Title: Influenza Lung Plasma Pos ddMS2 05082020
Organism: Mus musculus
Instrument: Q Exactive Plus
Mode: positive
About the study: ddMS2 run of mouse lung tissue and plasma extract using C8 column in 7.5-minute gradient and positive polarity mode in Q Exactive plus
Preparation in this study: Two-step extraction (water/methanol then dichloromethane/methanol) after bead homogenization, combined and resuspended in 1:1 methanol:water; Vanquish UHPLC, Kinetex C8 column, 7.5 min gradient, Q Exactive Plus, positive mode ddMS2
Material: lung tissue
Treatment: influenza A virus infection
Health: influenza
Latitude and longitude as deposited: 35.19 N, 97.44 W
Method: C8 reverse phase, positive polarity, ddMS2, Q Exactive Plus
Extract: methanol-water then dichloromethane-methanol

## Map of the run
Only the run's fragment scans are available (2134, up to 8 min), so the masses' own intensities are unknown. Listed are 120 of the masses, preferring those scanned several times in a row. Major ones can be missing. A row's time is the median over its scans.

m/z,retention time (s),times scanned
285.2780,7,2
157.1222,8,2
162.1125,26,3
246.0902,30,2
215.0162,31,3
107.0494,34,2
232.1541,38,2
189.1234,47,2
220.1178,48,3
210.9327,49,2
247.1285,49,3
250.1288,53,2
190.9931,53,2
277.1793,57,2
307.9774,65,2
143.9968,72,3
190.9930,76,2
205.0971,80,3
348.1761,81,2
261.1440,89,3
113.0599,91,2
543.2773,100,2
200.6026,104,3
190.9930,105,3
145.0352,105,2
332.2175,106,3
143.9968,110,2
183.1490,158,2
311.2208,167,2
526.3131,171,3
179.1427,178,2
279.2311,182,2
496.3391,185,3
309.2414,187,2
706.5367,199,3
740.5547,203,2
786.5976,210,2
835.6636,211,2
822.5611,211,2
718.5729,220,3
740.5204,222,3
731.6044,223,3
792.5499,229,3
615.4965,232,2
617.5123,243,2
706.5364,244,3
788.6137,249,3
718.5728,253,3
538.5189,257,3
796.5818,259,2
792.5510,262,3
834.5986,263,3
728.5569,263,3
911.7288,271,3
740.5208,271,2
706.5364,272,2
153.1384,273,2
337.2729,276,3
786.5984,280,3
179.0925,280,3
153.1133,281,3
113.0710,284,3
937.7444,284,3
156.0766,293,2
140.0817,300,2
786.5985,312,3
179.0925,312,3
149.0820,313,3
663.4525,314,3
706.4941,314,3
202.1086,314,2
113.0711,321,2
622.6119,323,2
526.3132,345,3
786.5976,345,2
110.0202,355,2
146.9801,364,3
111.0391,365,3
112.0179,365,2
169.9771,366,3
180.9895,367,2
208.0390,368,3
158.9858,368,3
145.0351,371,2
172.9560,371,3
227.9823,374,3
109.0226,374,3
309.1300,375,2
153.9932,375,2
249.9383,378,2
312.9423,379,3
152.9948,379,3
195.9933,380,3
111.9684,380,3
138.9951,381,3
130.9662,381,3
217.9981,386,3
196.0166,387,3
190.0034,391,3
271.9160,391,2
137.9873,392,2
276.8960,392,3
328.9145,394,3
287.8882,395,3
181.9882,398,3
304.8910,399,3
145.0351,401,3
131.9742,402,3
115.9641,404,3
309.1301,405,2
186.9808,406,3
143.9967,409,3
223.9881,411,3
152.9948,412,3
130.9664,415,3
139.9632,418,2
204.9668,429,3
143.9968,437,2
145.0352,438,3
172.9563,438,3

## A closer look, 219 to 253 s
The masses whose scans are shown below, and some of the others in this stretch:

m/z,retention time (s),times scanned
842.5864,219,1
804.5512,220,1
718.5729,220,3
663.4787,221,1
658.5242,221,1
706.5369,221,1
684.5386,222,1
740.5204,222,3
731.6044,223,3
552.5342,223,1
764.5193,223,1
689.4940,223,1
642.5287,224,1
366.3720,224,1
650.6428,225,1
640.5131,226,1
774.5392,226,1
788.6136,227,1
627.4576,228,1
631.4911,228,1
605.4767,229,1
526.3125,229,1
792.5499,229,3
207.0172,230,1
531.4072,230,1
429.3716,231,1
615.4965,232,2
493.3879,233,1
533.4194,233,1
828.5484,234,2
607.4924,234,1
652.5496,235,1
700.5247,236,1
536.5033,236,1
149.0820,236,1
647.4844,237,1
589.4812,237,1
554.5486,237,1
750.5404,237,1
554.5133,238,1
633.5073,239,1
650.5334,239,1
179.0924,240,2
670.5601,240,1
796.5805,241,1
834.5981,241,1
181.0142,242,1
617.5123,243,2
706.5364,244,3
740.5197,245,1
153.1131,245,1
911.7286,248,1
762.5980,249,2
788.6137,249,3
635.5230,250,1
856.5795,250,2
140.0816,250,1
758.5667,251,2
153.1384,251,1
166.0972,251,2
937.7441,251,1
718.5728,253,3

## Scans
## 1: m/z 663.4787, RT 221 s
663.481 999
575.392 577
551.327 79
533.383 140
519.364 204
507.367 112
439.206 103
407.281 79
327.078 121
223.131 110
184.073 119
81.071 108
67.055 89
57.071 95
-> Ion C37H68NaO8+, likely [M+Na]+ of C37H68O8; structure open. Confidence 0.85.
Peaks: 57.071 C4H9+; 67.055 C5H7+; 81.071 C6H9+; 223.131 C11H20NaO3+; 407.281 C24H39O5+; 507.367 C28H52NaO6+; 533.383 C30H54NaO6+; 575.392 C32H56NaO7+ (loss of C5H12O); 663.481 C37H68NaO8+ precursor

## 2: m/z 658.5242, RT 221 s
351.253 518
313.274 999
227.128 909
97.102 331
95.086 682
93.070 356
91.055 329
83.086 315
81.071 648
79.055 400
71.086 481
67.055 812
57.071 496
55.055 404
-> Appears at about the same time as scan 1, and the two masses fit one molecule, C37H68O8, as [M+Na]+ there and [M+NH4]+ here. So this ion is probably C37H72NO8+.
Peaks: 55.055 C4H7+; 57.071 C4H9+; 67.055 C5H7+; 71.086 C5H11+; 79.055 C6H7+; 81.071 C6H9+; 83.086 C6H11+; 91.055 C7H7+; 93.070 C7H9+; 95.086 C7H11+; 97.102 C7H13+; 227.128 C12H19O4+; 351.253 C21H35O4+

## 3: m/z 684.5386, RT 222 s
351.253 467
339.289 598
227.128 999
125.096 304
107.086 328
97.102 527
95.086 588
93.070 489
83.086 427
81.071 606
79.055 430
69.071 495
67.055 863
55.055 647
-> Tentative composition C39H74NO8+.
Peaks: 55.055 C4H7+; 67.055 C5H7+; 69.071 C5H9+; 79.055 C6H7+; 81.071 C6H9+; 83.086 C6H11+; 93.070 C7H9+; 95.086 C7H11+; 97.102 C7H13+; 107.086 C8H11+; 125.096 C8H13O+; 227.128 C12H19O4+; 339.289 C21H39O3+

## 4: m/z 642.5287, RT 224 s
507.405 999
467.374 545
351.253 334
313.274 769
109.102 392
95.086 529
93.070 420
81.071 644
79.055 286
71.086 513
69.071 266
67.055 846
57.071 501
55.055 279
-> Small ions: 109.102 C8H13+, 95.086 C7H11+, 93.070 C7H9+, 81.071 C6H9+, 79.055 C6H7+, 71.086 C5H11+, 69.071 C5H9+, 67.055 C5H7+, 57.071 C4H9+, 55.055 C4H7+.

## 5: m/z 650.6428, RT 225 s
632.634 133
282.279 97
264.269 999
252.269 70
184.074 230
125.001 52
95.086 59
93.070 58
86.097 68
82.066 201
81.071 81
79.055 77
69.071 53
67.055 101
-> Level 3: Cer 18:1;O2/24:0 | C42H83NO3 | [M+H]+.
Peaks: 67.055 C5H7+; 69.071 C5H9+; 79.055 C6H7+; 81.071 C6H9+; 82.066 C5H8N+; 93.070 C7H9+; 95.086 C7H11+; 252.269 C17H34N+; 264.269 C18H34N+; 282.279 C18H36NO+; 632.634 C42H82NO2+ (loss of H2O)

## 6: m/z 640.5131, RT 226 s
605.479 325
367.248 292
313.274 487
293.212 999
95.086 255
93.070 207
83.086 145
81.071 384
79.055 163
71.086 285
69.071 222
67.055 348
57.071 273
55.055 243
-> Tentative composition C37H70NO7+.
Peaks: 55.055 C4H7+; 57.071 C4H9+; 67.055 C5H7+; 69.071 C5H9+; 71.086 C5H11+; 79.055 C6H7+; 81.071 C6H9+; 83.086 C6H11+; 93.070 C7H9+; 95.086 C7H11+; 293.212 C18H29O3+; 313.274 C19H37O3+; 367.248 C21H35O5+; 605.479 C37H65O6+ (loss of H2O + NH3)

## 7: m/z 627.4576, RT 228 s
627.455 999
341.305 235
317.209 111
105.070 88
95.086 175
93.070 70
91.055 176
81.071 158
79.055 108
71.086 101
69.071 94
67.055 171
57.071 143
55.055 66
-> Small ions: 105.070 C8H9+, 95.086 C7H11+, 93.070 C7H9+, 91.055 C7H7+, 81.071 C6H9+, 79.055 C6H7+, 71.086 C5H11+, 69.071 C5H9+, 67.055 C5H7+, 57.071 C4H9+, 55.055 C4H7+. Often a marker: 91.055 (benzyl or tropylium); isomers are possible.

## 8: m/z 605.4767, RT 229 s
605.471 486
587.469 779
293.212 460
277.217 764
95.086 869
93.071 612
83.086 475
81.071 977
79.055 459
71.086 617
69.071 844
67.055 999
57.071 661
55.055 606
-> Composition C37H65O6+; not identified further. Confidence 0.99.
Peaks: 55.055 C4H7+; 57.071 C4H9+; 67.055 C5H7+; 69.071 C5H9+; 71.086 C5H11+; 79.055 C6H7+; 81.071 C6H9+; 83.086 C6H11+; 93.071 C7H9+; 95.086 C7H11+; 277.217 C18H29O2+; 293.212 C18H29O3+; 587.469 C37H63O5+ (loss of H2O)

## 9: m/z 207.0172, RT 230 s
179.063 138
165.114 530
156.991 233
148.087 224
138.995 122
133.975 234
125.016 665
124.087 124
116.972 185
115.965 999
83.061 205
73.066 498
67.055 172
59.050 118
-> Small ions: 83.061 C4H7N2+, 59.050 C3H7O+.

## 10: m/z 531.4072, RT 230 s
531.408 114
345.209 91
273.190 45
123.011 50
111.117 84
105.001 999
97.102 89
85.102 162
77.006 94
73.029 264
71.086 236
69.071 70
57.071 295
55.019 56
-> [M+H]+ of C30H58O5S; probably CCCCCCCCCCCCOC(=O)CCSCCC(=O)OCCCCCCC(O)CCCCC or a near isomer. Confidence 0.87. Likely class: Carboxylic acids and derivatives.
Peaks: 55.019 C3H3O+; 57.071 C4H9+; 69.071 C5H9+; 71.086 C5H11+; 73.029 C3H5O2+; 77.006 C2H5OS+; 85.102 C6H13+; 97.102 C7H13+; 105.001 C3H5O2S+; 111.117 C8H15+; 123.011 C3H7O3S+; 273.190 C15H29O2S+; 531.408 C30H59O5S+ precursor

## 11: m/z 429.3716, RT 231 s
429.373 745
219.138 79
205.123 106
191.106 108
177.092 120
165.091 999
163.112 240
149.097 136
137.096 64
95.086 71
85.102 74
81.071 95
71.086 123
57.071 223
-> Composition C29H49O2+; not identified further. Confidence 0.99.
Peaks: 57.071 C4H9+; 71.086 C5H11+; 81.071 C6H9+; 85.102 C6H13+; 95.086 C7H11+; 137.096 C9H13O+; 149.097 C10H13O+; 163.112 C11H15O+; 165.091 C10H13O2+; 177.092 C11H13O2+; 205.123 C13H17O2+; 429.373 C29H49O2+ precursor

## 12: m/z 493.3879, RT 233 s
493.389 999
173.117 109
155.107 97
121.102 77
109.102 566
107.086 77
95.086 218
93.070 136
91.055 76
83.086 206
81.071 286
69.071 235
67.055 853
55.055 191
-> Composition C30H53O5+; not identified further. Confidence 0.92.
Peaks: 55.055 C4H7+; 67.055 C5H7+; 69.071 C5H9+; 81.071 C6H9+; 83.086 C6H11+; 91.055 C7H7+; 93.070 C7H9+; 95.086 C7H11+; 107.086 C8H11+; 109.102 C8H13+; 121.102 C9H13+; 155.107 C9H15O2+; 173.117 C9H17O3+; 493.389 C30H53O5+ precursor

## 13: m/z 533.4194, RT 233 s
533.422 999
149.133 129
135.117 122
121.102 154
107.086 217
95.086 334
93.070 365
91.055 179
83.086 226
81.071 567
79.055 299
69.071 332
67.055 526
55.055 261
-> Composition C33H57O5+; not identified further. Confidence 0.95.
Peaks: 55.055 C4H7+; 67.055 C5H7+; 69.071 C5H9+; 79.055 C6H7+; 81.071 C6H9+; 83.086 C6H11+; 91.055 C7H7+; 93.070 C7H9+; 95.086 C7H11+; 107.086 C8H11+; 121.102 C9H13+; 135.117 C10H15+; 149.133 C11H17+; 533.422 C33H57O5+ precursor

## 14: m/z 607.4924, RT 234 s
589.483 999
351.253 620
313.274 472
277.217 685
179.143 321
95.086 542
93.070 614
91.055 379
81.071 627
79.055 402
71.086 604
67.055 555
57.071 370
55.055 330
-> Tentative composition C37H67O6+.
Peaks: 55.055 C4H7+; 57.071 C4H9+; 67.055 C5H7+; 71.086 C5H11+; 79.055 C6H7+; 81.071 C6H9+; 91.055 C7H7+; 93.070 C7H9+; 95.086 C7H11+; 179.143 C12H19O+; 277.217 C18H29O2+; 313.274 C19H37O3+; 351.253 C21H35O4+; 589.483 C37H65O5+ (loss of H2O)

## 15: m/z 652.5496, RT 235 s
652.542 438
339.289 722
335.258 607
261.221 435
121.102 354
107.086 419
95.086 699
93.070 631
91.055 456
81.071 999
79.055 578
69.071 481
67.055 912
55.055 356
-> Tentative composition C39H74NO6+.
Peaks: 55.055 C4H7+; 67.055 C5H7+; 69.071 C5H9+; 79.055 C6H7+; 81.071 C6H9+; 91.055 C7H7+; 93.070 C7H9+; 95.086 C7H11+; 107.086 C8H11+; 121.102 C9H13+; 261.221 C18H29O+

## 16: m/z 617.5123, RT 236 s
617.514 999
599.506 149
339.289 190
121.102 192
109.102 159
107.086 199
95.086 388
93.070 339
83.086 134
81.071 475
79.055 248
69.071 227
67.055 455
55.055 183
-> Tentative composition C39H69O5+. Confidence 0.70.
Peaks: 55.055 C4H7+; 67.055 C5H7+; 69.071 C5H9+; 79.055 C6H7+; 81.071 C6H9+; 83.086 C6H11+; 93.070 C7H9+; 95.086 C7H11+; 107.086 C8H11+; 109.102 C8H13+; 121.102 C9H13+; 339.289 C21H39O3+; 599.506 C39H67O4+ (loss of H2O); 617.514 C39H69O5+ precursor

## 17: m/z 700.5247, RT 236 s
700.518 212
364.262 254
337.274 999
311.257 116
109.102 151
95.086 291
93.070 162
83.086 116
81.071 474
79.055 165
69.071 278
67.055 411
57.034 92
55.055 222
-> Composition C39H75NO7P+; not identified further. Confidence 1.00. Likely class: Glycerophospholipids.
Peaks: 55.055 C4H7+; 57.034 C3H5O+; 67.055 C5H7+; 69.071 C5H9+; 79.055 C6H7+; 81.071 C6H9+; 83.086 C6H11+; 93.070 C7H9+; 95.086 C7H11+; 109.102 C8H13+; 337.274 C21H37O3+; 364.262 C18H39NO4P+

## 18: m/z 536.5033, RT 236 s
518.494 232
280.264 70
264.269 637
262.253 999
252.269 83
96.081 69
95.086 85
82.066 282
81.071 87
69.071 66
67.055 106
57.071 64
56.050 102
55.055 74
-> ceramide; Cer 34:2;O2; C34H65NO3; [M+H]+. Sum composition; the individual chains are not resolved.
Peaks: 55.055 C4H7+; 56.050 C3H6N+; 57.071 C4H9+; 67.055 C5H7+; 69.071 C5H9+; 81.071 C6H9+; 82.066 C5H8N+; 95.086 C7H11+; 96.081 C6H10N+; 252.269 C17H34N+; 262.253 C18H32N+; 264.269 C18H34N+; 280.264 C18H34NO+; 518.494 C34H64NO2+ (loss of H2O)

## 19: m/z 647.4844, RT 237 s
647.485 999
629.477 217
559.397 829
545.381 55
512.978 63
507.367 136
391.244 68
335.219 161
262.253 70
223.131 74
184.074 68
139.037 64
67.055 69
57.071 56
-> Candidate ion formulas, none certain: C34H67N2O9+ 0.36. Mass differences fit H2O to 629.477. Small ions: 67.055 C5H7+, 57.071 C4H9+.

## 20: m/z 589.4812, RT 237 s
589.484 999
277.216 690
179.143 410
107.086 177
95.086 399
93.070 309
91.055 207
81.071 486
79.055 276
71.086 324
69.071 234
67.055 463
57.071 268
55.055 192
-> Tentative composition C37H65O5+. This ion alone may not settle the call. Confidence 0.89.
Peaks: 55.055 C4H7+; 57.071 C4H9+; 67.055 C5H7+; 69.071 C5H9+; 71.086 C5H11+; 79.055 C6H7+; 81.071 C6H9+; 91.055 C7H7+; 93.070 C7H9+; 95.086 C7H11+; 107.086 C8H11+; 179.143 C12H19O+; 277.216 C18H29O2+; 589.484 C37H65O5+ precursor

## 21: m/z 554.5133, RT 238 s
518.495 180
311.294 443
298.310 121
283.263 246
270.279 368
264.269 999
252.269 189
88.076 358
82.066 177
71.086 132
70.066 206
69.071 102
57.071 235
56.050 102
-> Ion C34H68NO4+, likely [M+H]+ of C34H67NO4; structure open. Confidence 0.99.
Peaks: 56.050 C3H6N+; 57.071 C4H9+; 69.071 C5H9+; 70.066 C4H8N+; 71.086 C5H11+; 82.066 C5H8N+; 88.076 C4H10NO+; 252.269 C17H34N+; 264.269 C18H34N+; 270.279 C17H36NO+; 283.263 C18H35O2+; 518.495 C34H64NO2+ (loss of 2 H2O)

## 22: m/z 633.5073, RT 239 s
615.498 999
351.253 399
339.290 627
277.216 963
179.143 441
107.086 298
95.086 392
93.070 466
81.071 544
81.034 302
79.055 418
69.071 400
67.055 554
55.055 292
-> Tentative composition C39H69O6+.
Peaks: 55.055 C4H7+; 67.055 C5H7+; 69.071 C5H9+; 79.055 C6H7+; 81.034 C5H5O+; 81.071 C6H9+; 93.070 C7H9+; 95.086 C7H11+; 107.086 C8H11+; 179.143 C12H19O+; 277.216 C18H29O2+; 339.290 C21H39O3+; 615.498 C39H67O5+ (loss of H2O)

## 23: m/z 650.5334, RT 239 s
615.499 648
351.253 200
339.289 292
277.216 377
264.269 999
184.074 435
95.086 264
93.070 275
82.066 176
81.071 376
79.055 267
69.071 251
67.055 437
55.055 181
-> Mass differences fit H2O + NH3 to 615.499. Small ions: 95.086 C7H11+, 93.070 C7H9+, 82.066 C5H8N+, 81.071 C6H9+, 79.055 C6H7+, 69.071 C5H9+, 67.055 C5H7+, 55.055 C4H7+.

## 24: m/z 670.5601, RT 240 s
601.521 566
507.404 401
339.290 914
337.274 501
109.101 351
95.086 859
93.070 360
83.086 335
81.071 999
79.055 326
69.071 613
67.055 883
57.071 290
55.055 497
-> Tentative composition C39H76NO7+.
Peaks: 55.055 C4H7+; 57.071 C4H9+; 67.055 C5H7+; 69.071 C5H9+; 79.055 C6H7+; 81.071 C6H9+; 83.086 C6H11+; 93.070 C7H9+; 95.086 C7H11+; 109.101 C8H13+; 337.274 C21H37O3+; 339.290 C21H39O3+

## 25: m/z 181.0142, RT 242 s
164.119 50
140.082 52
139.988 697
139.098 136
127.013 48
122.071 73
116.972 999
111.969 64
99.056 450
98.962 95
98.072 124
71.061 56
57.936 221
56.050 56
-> Reads as inorganic or metal-containing ion. Confidence 0.80.

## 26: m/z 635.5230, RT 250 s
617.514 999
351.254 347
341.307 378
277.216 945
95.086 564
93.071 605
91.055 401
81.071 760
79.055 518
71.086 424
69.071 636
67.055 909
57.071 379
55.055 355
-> Tentative composition C39H71O6+.
Peaks: 55.055 C4H7+; 57.071 C4H9+; 67.055 C5H7+; 69.071 C5H9+; 71.086 C5H11+; 79.055 C6H7+; 81.071 C6H9+; 91.055 C7H7+; 93.071 C7H9+; 95.086 C7H11+; 341.307 C21H41O3+; 351.254 C21H35O4+; 617.514 C39H69O5+ (loss of H2O)

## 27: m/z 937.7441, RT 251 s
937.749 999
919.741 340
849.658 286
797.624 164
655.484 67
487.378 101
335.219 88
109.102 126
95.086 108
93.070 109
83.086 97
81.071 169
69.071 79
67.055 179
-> Mass differences fit H2O to 919.741. Small ions: 109.102 C8H13+, 95.086 C7H11+, 93.070 C7H9+, 83.086 C6H11+, 81.071 C6H9+, 69.071 C5H9+, 67.055 C5H7+.

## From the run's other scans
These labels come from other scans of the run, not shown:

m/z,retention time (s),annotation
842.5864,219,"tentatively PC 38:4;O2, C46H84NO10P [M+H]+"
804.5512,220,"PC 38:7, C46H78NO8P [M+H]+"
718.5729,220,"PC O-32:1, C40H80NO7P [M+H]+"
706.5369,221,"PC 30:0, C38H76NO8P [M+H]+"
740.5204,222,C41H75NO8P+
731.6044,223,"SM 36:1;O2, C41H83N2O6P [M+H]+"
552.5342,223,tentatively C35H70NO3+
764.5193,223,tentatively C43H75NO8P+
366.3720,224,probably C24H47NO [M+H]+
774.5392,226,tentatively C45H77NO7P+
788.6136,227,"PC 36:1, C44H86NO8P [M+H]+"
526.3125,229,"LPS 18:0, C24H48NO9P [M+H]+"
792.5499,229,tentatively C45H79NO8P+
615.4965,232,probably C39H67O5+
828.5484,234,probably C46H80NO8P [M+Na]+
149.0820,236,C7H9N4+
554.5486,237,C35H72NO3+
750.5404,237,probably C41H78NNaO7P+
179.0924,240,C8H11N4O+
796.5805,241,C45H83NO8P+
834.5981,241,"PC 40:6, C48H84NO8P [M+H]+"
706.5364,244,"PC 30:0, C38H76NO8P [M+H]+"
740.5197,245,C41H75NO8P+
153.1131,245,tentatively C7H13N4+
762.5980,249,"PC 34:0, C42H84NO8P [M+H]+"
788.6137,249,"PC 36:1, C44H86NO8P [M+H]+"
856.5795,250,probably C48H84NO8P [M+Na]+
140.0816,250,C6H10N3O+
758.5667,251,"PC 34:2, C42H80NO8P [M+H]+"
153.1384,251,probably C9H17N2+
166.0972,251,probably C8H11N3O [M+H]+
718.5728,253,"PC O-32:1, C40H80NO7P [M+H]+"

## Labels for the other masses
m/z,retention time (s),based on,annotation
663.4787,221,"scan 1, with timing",probably [M+Na]+ of the molecule that gives 658.5242 (C37H68O8)
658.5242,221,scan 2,probably C37H68O8 [M+NH4]+
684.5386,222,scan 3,tentatively C39H74NO8+
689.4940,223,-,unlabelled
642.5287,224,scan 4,unlabelled
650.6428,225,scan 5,"Cer 18:1;O2/24:0, C42H83NO3 [M+H]+"
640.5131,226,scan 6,tentatively C37H70NO7+
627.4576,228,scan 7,unlabelled
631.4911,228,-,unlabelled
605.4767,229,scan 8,C37H65O6+
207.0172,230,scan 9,unlabelled
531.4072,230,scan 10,"likely CCCCCCCCCCCCOC(=O)CCSCCC(=O)OCCCCCCC(O)CCCCC or an isomer, C30H58O5S [M+H]+, usually a lab contaminant"
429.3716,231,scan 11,C29H49O2+
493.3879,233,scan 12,C30H53O5+
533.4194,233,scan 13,C33H57O5+
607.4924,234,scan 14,tentatively C37H67O6+
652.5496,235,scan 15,tentatively C39H74NO6+
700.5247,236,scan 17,C39H75NO7P+
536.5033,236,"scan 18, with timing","Cer 34:2;O2, C34H65NO3 [M+H]+, though it may just be [M+H-H2O]+ of the molecule that gives 554.5133 (C34H67NO4)"
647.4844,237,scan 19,unlabelled
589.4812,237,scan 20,tentatively C37H65O5+
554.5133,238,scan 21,probably C34H67NO4 [M+H]+
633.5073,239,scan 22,tentatively C39H69O6+
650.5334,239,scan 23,unlabelled
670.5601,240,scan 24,tentatively C39H76NO7+
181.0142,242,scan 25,probably an inorganic or metal-containing ion
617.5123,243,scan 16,tentatively C39H69O5+
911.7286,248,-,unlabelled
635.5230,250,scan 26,tentatively C39H71O6+
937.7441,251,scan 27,unlabelled

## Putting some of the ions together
- At 221 s, 2 masses probably come from one molecule, C37H68O8: 658.5242 [M+NH4]+ and 663.4787 [M+Na]+.